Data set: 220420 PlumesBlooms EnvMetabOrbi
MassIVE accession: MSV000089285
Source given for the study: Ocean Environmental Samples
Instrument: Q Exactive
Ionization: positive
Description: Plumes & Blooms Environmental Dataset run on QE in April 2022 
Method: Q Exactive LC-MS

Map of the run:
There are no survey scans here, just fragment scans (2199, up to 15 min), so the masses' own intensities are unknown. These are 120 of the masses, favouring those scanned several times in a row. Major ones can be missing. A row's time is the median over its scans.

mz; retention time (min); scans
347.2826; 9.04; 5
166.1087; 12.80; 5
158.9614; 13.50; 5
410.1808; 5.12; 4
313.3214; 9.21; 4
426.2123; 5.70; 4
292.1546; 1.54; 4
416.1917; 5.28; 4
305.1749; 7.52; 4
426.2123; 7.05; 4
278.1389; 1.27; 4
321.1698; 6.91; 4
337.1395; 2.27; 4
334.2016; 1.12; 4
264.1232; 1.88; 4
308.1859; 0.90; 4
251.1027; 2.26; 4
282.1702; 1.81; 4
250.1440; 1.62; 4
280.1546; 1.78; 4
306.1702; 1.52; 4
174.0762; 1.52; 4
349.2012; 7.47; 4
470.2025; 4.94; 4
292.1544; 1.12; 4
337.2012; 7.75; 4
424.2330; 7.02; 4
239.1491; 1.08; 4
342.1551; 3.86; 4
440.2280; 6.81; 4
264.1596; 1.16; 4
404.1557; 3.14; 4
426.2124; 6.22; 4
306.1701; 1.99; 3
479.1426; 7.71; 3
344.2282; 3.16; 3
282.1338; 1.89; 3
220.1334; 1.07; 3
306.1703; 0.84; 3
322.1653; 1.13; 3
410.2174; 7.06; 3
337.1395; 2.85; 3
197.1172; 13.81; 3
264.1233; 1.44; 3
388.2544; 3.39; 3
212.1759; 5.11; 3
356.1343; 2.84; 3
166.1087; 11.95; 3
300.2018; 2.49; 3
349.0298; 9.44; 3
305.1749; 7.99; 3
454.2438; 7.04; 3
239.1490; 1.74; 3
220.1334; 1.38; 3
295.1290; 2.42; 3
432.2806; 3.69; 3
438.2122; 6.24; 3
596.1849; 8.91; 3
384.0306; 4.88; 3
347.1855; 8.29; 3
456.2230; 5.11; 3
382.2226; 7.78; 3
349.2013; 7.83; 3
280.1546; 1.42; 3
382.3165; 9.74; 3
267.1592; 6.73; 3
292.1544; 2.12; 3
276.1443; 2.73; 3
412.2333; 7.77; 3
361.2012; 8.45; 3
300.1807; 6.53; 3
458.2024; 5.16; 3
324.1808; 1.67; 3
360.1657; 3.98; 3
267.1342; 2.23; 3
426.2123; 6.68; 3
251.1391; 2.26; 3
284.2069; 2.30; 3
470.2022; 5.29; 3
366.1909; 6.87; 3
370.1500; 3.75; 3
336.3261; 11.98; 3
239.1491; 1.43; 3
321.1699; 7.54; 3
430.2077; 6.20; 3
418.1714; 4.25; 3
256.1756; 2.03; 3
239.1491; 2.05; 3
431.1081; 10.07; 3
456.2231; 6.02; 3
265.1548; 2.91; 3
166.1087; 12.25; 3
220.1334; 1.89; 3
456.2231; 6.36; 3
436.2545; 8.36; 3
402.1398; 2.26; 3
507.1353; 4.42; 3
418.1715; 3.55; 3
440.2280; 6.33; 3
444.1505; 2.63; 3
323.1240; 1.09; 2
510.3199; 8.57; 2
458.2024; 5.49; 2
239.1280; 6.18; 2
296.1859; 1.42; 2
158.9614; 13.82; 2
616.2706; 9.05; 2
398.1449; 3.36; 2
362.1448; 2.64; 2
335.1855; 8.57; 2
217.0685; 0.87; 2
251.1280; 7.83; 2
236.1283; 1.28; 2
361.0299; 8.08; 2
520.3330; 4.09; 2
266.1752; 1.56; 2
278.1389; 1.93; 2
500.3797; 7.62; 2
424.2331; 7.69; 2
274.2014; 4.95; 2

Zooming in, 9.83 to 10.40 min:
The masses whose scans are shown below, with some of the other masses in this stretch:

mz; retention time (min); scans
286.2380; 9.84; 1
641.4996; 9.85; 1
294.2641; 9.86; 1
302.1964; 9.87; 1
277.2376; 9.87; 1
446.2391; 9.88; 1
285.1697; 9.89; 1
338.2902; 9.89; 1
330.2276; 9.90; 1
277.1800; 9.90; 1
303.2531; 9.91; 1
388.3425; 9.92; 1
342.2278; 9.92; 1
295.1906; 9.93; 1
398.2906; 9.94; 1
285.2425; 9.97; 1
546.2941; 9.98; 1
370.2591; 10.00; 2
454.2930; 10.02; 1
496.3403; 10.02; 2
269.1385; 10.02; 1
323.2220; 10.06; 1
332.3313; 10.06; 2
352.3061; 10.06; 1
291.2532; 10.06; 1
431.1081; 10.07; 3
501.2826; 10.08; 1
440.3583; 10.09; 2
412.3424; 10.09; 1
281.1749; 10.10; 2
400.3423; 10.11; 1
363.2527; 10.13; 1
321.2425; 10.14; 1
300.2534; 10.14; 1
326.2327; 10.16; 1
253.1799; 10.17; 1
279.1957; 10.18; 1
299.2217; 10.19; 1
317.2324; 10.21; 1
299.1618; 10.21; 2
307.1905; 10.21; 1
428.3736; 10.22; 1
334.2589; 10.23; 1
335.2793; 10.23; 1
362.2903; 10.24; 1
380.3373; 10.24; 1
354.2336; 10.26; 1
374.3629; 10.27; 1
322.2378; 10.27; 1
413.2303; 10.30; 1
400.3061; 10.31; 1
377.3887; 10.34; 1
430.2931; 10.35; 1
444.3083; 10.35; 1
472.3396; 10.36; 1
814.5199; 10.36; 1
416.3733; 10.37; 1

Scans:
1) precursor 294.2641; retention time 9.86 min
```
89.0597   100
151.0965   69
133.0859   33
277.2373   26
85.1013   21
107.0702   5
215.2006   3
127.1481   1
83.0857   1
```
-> Likely formula C15H32O4 ([M+NH4]+, ion C15H36NO4+).
Chance of each structure for C15H32O4 [M+NH4]+: 2-[2-(2-nonoxyethoxy)ethoxy]ethanol, CCCCCCCCCOCCOCCOCCO (0.45); 2-[2-[2-(7-methyloctoxy)ethoxy]ethoxy]ethanol, CC(C)CCCCCCOCCOCCOCCO (0.04); other (0.51)
Peaks: 85.1013 = C6H13+; 107.0702 = C4H11O3+; 151.0965 = C6H15O4+; 277.2373 = C15H33O4+ (NH3 lost)

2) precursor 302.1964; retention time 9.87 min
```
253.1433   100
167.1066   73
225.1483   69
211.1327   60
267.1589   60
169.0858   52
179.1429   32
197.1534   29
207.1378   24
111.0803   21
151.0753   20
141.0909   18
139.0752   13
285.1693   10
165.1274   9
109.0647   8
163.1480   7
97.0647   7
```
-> Ion formula C15H28NO5+; adduct and structure open.
Peaks: 97.0647 = C6H9O+; 109.0647 = C7H9O+; 111.0803 = C7H11O+; 139.0752 = C8H11O2+; 141.0909 = C8H13O2+; 151.0753 = C9H11O2+; 163.1480 = C12H19+; 165.1274 = C11H17O+; 167.1066 = C10H15O2+; 169.0858 = C9H13O3+; 179.1429 = C12H19O+; 197.1534 = C12H21O2+; 207.1378 = C13H19O2+; 211.1327 = C12H19O3+ (C3H9NO2 lost); 225.1483 = C13H21O3+ (C2H7NO2 lost); 253.1433 = C14H21O4+; 267.1589 = C15H23O4+ (H2O + NH3 lost); 285.1693 = C15H25O5+ (NH3 lost)

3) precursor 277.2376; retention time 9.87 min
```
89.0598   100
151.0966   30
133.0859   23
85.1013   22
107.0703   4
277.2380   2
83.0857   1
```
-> Elutes with scan 1, and the two masses fit one molecule, C15H32O4, as [M+NH4]+ there and [M+H]+ here. The ion is then C15H33O4+.
Peaks: 85.1013 = C6H13+; 107.0703 = C4H11O3+; 151.0966 = C6H15O4+; 277.2380 = C15H33O4+ precursor

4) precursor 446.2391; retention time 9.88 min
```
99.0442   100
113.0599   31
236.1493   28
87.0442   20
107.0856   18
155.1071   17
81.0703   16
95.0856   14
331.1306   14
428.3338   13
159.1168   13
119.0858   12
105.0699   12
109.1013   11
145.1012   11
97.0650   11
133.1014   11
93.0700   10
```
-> Best ion formula, uncertain: C21H36NO9+.
Peaks: 81.0703 = C6H9+; 87.0442 = C4H7O2+; 93.0700 = C7H9+; 95.0856 = C7H11+; 97.0650 = C6H9O+; 99.0442 = C5H7O2+; 105.0699 = C8H9+; 107.0856 = C8H11+; 109.1013 = C8H13+; 113.0599 = C6H9O2+; 119.0858 = C9H11+; 133.1014 = C10H13+; 145.1012 = C11H13+; 155.1071 = C9H15O2+; 159.1168 = C12H15+; 236.1493 = C10H22NO5+

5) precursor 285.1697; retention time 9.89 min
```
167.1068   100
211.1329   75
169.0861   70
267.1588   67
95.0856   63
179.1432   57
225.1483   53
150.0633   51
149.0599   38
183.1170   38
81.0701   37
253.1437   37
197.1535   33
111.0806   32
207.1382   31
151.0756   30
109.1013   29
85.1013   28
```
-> Likely formula C15H24O5 ([M+H]+, ion C15H25O5+).
Peaks: 81.0701 = C6H9+; 85.1013 = C6H13+; 95.0856 = C7H11+; 109.1013 = C8H13+; 111.0806 = C7H11O+; 149.0599 = C9H9O2+; 151.0756 = C9H11O2+; 167.1068 = C10H15O2+; 169.0861 = C9H13O3+; 179.1432 = C12H19O+; 183.1170 = C14H15+; 197.1535 = C12H21O2+ (C3H4O3 lost); 207.1382 = C13H19O2+ (C2H6O3 lost); 211.1329 = C12H19O3+ (C3H6O2 lost); 225.1483 = C13H21O3+ (C2H4O2 lost); 253.1437 = C14H21O4+ (CH4O lost); 267.1588 = C15H23O4+ (H2O lost)

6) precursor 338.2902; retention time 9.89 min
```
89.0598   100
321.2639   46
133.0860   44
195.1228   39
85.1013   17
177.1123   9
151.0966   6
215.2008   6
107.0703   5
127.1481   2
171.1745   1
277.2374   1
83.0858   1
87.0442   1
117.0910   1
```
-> Likely formula C17H36O5 ([M+NH4]+, ion C17H40NO5+).
Chance of each structure for C17H36O5 [M+NH4]+: 2-[2-[2-(2-nonoxyethoxy)ethoxy]ethoxy]ethanol, CCCCCCCCCOCCOCCOCCOCCO (0.34); 2-[2-[2-[2-(7-methyloctoxy)ethoxy]ethoxy]ethoxy]ethanol, CC(C)CCCCCCOCCOCCOCCOCCO (0.06); other (0.60)
Peaks: 85.1013 = C6H13+; 107.0703 = C4H11O3+; 151.0966 = C6H15O4+; 195.1228 = C8H19O5+; 321.2639 = C17H37O5+ (NH3 lost)

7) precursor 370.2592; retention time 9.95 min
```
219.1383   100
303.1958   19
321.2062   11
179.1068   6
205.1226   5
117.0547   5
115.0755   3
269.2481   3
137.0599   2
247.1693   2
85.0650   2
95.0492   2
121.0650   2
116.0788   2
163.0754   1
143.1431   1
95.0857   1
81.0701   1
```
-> Ion formula C20H36NO5+; adduct and structure open. A better scan would help confirm this. Much of the strong signal is not assigned to this ion.

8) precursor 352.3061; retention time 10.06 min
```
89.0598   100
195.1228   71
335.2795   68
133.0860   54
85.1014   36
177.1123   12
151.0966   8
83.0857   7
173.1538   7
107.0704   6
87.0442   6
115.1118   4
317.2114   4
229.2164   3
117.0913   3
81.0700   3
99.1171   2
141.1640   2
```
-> Likely formula C18H38O5 ([M+NH4]+, ion C18H42NO5+).
Chance of each structure for C18H38O5 [M+NH4]+: 2-[2-[2-(2-decoxyethoxy)ethoxy]ethoxy]ethanol, CCCCCCCCCCOCCOCCOCCOCCO (0.37); 2-[2-[2-[2-(8-methylnonoxy)ethoxy]ethoxy]ethoxy]ethanol, CC(C)CCCCCCCOCCOCCOCCOCCO (0.05); other (0.58)
Peaks: 83.0857 = C6H11+; 85.1014 = C6H13+; 87.0442 = C4H7O2+; 107.0704 = C4H11O3+; 115.1118 = C7H15O+; 151.0966 = C6H15O4+; 173.1538 = C10H21O2+; 195.1228 = C8H19O5+; 335.2795 = C18H39O5+ (NH3 lost)

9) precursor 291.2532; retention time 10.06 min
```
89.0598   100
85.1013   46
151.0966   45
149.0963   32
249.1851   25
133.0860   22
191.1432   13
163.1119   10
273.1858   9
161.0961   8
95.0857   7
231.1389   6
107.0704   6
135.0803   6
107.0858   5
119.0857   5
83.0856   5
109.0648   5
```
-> Best ion formula, uncertain: C16H35O4+. This spectrum alone may not be enough to confirm it.
Chance of each structure for C16H34O4 [M+H]+: 2-[2-(2-decoxyethoxy)ethoxy]ethanol, CCCCCCCCCCOCCOCCOCCO (0.26); 2-[2-(2-decan-2-yloxyethoxy)ethoxy]ethanol, CCCCCCCCC(C)OCCOCCOCCO (0.08); other (0.66)
Peaks: 83.0856 = C6H11+; 85.1013 = C6H13+; 95.0857 = C7H11+; 107.0704 = C4H11O3+; 107.0858 = C8H11+; 109.0648 = C7H9O+; 119.0857 = C9H11+; 151.0966 = C6H15O4+

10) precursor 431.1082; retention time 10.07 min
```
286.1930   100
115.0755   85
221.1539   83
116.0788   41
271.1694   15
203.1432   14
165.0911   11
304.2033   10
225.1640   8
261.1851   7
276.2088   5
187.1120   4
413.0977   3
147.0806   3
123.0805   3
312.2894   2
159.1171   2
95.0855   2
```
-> Small ions: 165.0911 C10H13O2+, 115.0755 C6H11O2+.

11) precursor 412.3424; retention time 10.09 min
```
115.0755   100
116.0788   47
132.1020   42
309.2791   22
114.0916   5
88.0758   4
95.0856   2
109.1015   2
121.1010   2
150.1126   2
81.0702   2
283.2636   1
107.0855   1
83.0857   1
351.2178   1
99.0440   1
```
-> Best ion formula, uncertain: C24H46NO4+.
Peaks: 114.0916 = C6H12NO+; 115.0755 = C6H11O2+; 132.1020 = C6H14NO2+; 309.2791 = C20H37O2+

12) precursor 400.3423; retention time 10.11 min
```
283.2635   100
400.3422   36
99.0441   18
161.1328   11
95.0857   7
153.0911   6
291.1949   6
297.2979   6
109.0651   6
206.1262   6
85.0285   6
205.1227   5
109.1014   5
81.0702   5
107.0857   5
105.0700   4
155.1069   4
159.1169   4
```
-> Ion formula C23H46NO4+; adduct and structure open.
Peaks: 81.0702 = C6H9+; 85.0285 = C4H5O2+; 95.0857 = C7H11+; 99.0441 = C5H7O2+; 105.0700 = C8H9+; 107.0857 = C8H11+; 109.0651 = C7H9O+; 109.1014 = C8H13+; 153.0911 = C9H13O2+; 155.1069 = C9H15O2+; 161.1328 = C12H17+; 205.1227 = C13H17O2+; 283.2635 = C18H35O2+; 400.3422 = C23H46NO4+ precursor

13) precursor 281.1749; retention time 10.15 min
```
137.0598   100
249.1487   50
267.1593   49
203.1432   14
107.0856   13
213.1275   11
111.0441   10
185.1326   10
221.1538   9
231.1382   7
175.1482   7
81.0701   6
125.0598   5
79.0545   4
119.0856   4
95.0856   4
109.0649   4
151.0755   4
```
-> Likely formula C16H24O4 ([M+H]+, ion C16H25O4+).
Peaks: 79.0545 = C6H7+; 81.0701 = C6H9+; 95.0856 = C7H11+; 107.0856 = C8H11+; 111.0441 = C6H7O2+; 119.0856 = C9H11+; 125.0598 = C7H9O2+; 137.0598 = C8H9O2+; 175.1482 = C13H19+; 185.1326 = C14H17+; 203.1432 = C14H19O+ (C2H6O3 lost); 213.1275 = C15H17O+; 221.1538 = C14H21O2+ (C2H4O2 lost); 231.1382 = C15H19O2+; 249.1487 = C15H21O3+ (CH4O lost); 267.1593 = C15H23O4+ (CH2 lost)

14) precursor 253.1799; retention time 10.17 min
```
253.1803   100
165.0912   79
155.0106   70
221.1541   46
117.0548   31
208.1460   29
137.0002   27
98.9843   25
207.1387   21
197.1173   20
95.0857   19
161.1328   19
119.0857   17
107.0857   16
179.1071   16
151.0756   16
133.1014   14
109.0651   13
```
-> Likely formula C15H24O3 ([M+H]+, ion C15H25O3+).
Peaks: 95.0857 = C7H11+; 107.0857 = C8H11+; 109.0651 = C7H9O+; 117.0548 = C5H9O3+; 119.0857 = C9H11+; 133.1014 = C10H13+; 151.0756 = C9H11O2+; 161.1328 = C12H17+ (C3H8O3 lost); 165.0912 = C10H13O2+ (C5H12O lost); 179.1071 = C11H15O2+ (C4H10O lost); 197.1173 = C11H17O3+ (C4H8 lost); 207.1387 = C13H19O2+ (C2H6O lost); 208.1460 = C13H20O2+•; 221.1541 = C14H21O2+ (CH4O lost); 253.1803 = C15H25O3+ precursor

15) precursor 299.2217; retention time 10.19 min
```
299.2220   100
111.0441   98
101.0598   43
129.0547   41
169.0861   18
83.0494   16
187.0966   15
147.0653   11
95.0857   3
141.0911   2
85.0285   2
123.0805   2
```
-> Ion formula C17H31O4+; adduct and structure open. Class: Fatty Acyls.
Peaks: 83.0494 = C5H7O+; 101.0598 = C5H9O2+; 111.0441 = C6H7O2+; 129.0547 = C6H9O3+; 147.0653 = C6H11O4+; 169.0861 = C9H13O3+; 187.0966 = C9H15O4+; 299.2220 = C17H31O4+ precursor

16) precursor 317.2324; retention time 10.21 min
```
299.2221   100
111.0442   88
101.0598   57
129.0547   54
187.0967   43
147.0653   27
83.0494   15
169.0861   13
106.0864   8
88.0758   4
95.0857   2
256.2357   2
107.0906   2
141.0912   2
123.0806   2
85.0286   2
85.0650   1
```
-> Likely formula C17H32O5 ([M+H]+, ion C17H33O5+). Class: Fatty Acyls.
Peaks: 83.0494 = C5H7O+; 101.0598 = C5H9O2+; 111.0442 = C6H7O2+; 129.0547 = C6H9O3+; 147.0653 = C6H11O4+; 169.0861 = C9H13O3+; 187.0967 = C9H15O4+; 299.2221 = C17H31O4+ (H2O lost)

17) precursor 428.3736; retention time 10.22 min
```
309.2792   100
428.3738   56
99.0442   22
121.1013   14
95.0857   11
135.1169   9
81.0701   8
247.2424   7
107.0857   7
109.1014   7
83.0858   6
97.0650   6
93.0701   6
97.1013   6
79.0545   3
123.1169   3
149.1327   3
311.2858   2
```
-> Ion formula C25H50NO4+; adduct and structure open.
Peaks: 81.0701 = C6H9+; 83.0858 = C6H11+; 93.0701 = C7H9+; 95.0857 = C7H11+; 97.0650 = C6H9O+; 97.1013 = C7H13+; 99.0442 = C5H7O2+; 107.0857 = C8H11+; 109.1014 = C8H13+; 121.1013 = C9H13+; 135.1169 = C10H15+; 309.2792 = C20H37O2+; 428.3738 = C25H50NO4+ precursor

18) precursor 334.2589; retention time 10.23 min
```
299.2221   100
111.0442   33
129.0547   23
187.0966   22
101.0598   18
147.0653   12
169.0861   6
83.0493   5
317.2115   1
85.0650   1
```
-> Appears at about the same time as scan 16, and the two masses fit one molecule, C17H32O5, as [M+H]+ there and [M+NH4]+ here. The ion is then C17H36NO5+.
Peaks: 83.0493 = C5H7O+; 101.0598 = C5H9O2+; 111.0442 = C6H7O2+; 129.0547 = C6H9O3+; 147.0653 = C6H11O4+; 169.0861 = C9H13O3+; 299.2221 = C17H31O4+ (H2O + NH3 lost)

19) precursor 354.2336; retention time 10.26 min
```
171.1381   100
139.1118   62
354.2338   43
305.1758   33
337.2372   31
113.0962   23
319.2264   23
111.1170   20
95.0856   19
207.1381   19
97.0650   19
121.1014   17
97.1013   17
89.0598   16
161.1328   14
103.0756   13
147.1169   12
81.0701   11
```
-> Small ions: 147.1169 C11H15+, 139.1118 C9H15O+, 121.1014 C9H13+, 113.0962 C7H13O+, 111.1170 C8H15+, 103.0756 C5H11O2+, 97.1013 C7H13+, 97.0650 C6H9O+, 95.0856 C7H11+, 89.0598 C4H9O2+, 81.0701 C6H9+. Often a marker: 89.0598 (polyethylene glycol unit); isomers are possible.

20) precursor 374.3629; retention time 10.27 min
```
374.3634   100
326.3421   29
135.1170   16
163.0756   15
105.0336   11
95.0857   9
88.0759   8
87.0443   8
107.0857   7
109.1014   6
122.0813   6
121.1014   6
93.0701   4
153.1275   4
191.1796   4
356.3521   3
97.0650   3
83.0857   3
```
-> Best ion formula, uncertain: C22H48NO3+.
Peaks: 83.0857 = C6H11+; 87.0443 = C4H7O2+; 88.0759 = C4H10NO+; 93.0701 = C7H9+; 95.0857 = C7H11+; 97.0650 = C6H9O+; 107.0857 = C8H11+; 109.1014 = C8H13+; 121.1014 = C9H13+; 122.0813 = C4H12NO3+; 135.1170 = C10H15+; 153.1275 = C10H17O+; 191.1796 = C14H23+; 326.3421 = C21H44NO+ (CH4O2 lost); 356.3521 = C22H46NO2+ (H2O lost); 374.3634 = C22H48NO3+ precursor

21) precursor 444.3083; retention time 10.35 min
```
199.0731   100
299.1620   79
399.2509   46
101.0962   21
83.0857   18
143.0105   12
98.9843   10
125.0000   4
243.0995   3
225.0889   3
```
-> Likely formula C20H43O7P ([M+NH4]+, ion C20H47NO7P+).
Chance of each structure for C20H43O7P [M+NH4]+: CCCCCCOCCOP(=O)(OCCOCCCC)OCCOCCCC (in silico) (0.10); other (0.90)
Peaks: 83.0857 = C6H11+; 98.9843 = H4O4P+; 101.0962 = C6H13O+; 125.0000 = C2H6O4P+; 143.0105 = C2H8O5P+; 199.0731 = C6H16O5P+; 299.1620 = C12H28O6P+; 399.2509 = C18H40O7P+ (C2H7N lost)

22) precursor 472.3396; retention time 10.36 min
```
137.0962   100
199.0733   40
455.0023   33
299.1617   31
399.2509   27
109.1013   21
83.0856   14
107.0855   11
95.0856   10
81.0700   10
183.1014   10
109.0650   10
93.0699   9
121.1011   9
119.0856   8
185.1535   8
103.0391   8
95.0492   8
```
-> Small ions: 137.0962 C9H13O+, 121.1011 C9H13+, 119.0856 C9H11+, 109.1013 C8H13+, 109.0650 C7H9O+, 107.0855 C8H11+, 103.0391 C4H7O3+, 95.0856 C7H11+, 95.0492 C6H7O+, 93.0699 C7H9+, 83.0856 C6H11+, 81.0700 C6H9+.

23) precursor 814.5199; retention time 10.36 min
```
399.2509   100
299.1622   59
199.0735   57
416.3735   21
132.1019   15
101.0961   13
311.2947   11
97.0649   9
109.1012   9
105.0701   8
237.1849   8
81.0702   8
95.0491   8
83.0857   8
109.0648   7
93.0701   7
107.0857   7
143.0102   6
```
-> Small ions: 132.1019 C6H14NO2+, 109.1012 C8H13+, 109.0648 C7H9O+, 107.0857 C8H11+, 105.0701 C8H9+, 101.0961 C6H13O+, 97.0649 C6H9O+, 95.0491 C6H7O+, 93.0701 C7H9+, 83.0857 C6H11+, 81.0702 C6H9+.

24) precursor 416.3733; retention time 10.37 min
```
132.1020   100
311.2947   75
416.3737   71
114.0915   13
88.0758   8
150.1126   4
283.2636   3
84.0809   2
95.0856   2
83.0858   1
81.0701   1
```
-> Ion formula C24H50NO4+; adduct and structure open.
Peaks: 88.0758 = C4H10NO+; 114.0915 = C6H12NO+; 132.1020 = C6H14NO2+; 311.2947 = C20H39O2+; 416.3737 = C24H50NO4+ precursor

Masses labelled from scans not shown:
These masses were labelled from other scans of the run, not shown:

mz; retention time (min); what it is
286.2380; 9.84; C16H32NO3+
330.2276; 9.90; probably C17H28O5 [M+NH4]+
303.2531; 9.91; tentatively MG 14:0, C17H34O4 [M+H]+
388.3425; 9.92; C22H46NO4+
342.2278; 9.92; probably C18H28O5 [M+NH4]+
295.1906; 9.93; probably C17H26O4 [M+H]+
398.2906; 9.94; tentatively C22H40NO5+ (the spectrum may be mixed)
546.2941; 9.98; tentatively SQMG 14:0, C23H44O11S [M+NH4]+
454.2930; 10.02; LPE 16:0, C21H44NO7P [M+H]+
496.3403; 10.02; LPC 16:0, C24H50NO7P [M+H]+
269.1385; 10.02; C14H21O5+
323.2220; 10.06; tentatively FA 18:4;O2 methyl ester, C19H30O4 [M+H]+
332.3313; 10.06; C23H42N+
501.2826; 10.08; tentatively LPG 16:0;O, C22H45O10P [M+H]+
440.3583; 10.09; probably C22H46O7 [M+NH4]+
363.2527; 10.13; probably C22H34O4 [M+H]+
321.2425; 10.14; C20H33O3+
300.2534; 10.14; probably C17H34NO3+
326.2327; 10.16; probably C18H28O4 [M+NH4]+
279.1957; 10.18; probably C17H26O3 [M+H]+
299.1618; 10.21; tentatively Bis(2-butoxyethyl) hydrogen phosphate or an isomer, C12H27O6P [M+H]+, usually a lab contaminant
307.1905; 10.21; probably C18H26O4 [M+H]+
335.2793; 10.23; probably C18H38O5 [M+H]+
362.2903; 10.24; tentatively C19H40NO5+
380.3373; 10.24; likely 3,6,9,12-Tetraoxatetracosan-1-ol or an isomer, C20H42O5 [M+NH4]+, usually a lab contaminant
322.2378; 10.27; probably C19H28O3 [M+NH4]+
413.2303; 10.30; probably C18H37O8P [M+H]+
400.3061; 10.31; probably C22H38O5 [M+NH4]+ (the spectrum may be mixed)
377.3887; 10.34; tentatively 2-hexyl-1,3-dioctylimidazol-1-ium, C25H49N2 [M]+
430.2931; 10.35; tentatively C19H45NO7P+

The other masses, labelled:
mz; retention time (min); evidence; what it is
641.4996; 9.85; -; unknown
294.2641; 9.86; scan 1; probably C15H32O4 [M+NH4]+
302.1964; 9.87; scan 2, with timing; probably [M+NH4]+ of the molecule that gives 285.1697 (C15H24O5)
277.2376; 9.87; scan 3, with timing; probably [M+H]+ of the molecule that gives 294.2641 (C15H32O4)
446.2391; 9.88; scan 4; tentatively C21H36NO9+
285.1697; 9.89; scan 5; probably C15H24O5 [M+H]+
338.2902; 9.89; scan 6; probably C17H36O5 [M+NH4]+
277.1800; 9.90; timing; probably [M+H-H2O]+ of the molecule that gives 295.1906 (C17H26O4)
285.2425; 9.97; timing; probably [M+H-H2O]+ of the molecule that gives 303.2531 (tentatively MG 14:0)
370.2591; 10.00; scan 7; probably C20H36NO5+ (the spectrum may be mixed)
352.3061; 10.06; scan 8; probably C18H38O5 [M+NH4]+
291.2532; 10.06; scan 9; tentatively C16H35O4+
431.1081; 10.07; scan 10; unknown
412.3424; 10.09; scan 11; tentatively C24H46NO4+
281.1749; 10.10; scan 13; probably C16H24O4 [M+H]+
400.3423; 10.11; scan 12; C23H46NO4+
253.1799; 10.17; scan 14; probably C15H24O3 [M+H]+
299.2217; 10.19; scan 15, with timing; probably [M+H-H2O]+ of the molecule that gives 317.2324 (C17H32O5)
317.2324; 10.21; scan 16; probably C17H32O5 [M+H]+
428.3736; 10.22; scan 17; C25H50NO4+
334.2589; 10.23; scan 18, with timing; probably [M+NH4]+ of the molecule that gives 317.2324 (C17H32O5)
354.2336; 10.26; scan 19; unknown
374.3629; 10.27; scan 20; tentatively C22H48NO3+
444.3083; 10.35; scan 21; probably C20H43O7P [M+NH4]+
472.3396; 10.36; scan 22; unknown
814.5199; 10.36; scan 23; unknown
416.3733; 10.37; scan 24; C24H50NO4+

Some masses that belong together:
- At 9.86 min, 2 masses probably come from one molecule, C15H32O4: 294.2641 [M+NH4]+ and 277.2376 [M+H]+.
- At 9.89 min, 2 masses probably come from one molecule, C15H24O5: 285.1697 [M+H]+ and 302.1964 [M+NH4]+.
- At 9.91 min, 2 masses probably come from one molecule, tentatively MG 14:0 (C17H34O4): 303.2531 [M+H]+ and 285.2425 [M+H-H2O]+.
- At 9.93 min, 2 masses probably come from one molecule, C17H26O4: 295.1906 [M+H]+ and 277.1800 [M+H-H2O]+.
- At 10.21 min, 3 masses probably come from one molecule, C17H32O5: 317.2324 [M+H]+, 334.2589 [M+NH4]+ and 299.2217 [M+H-H2O]+.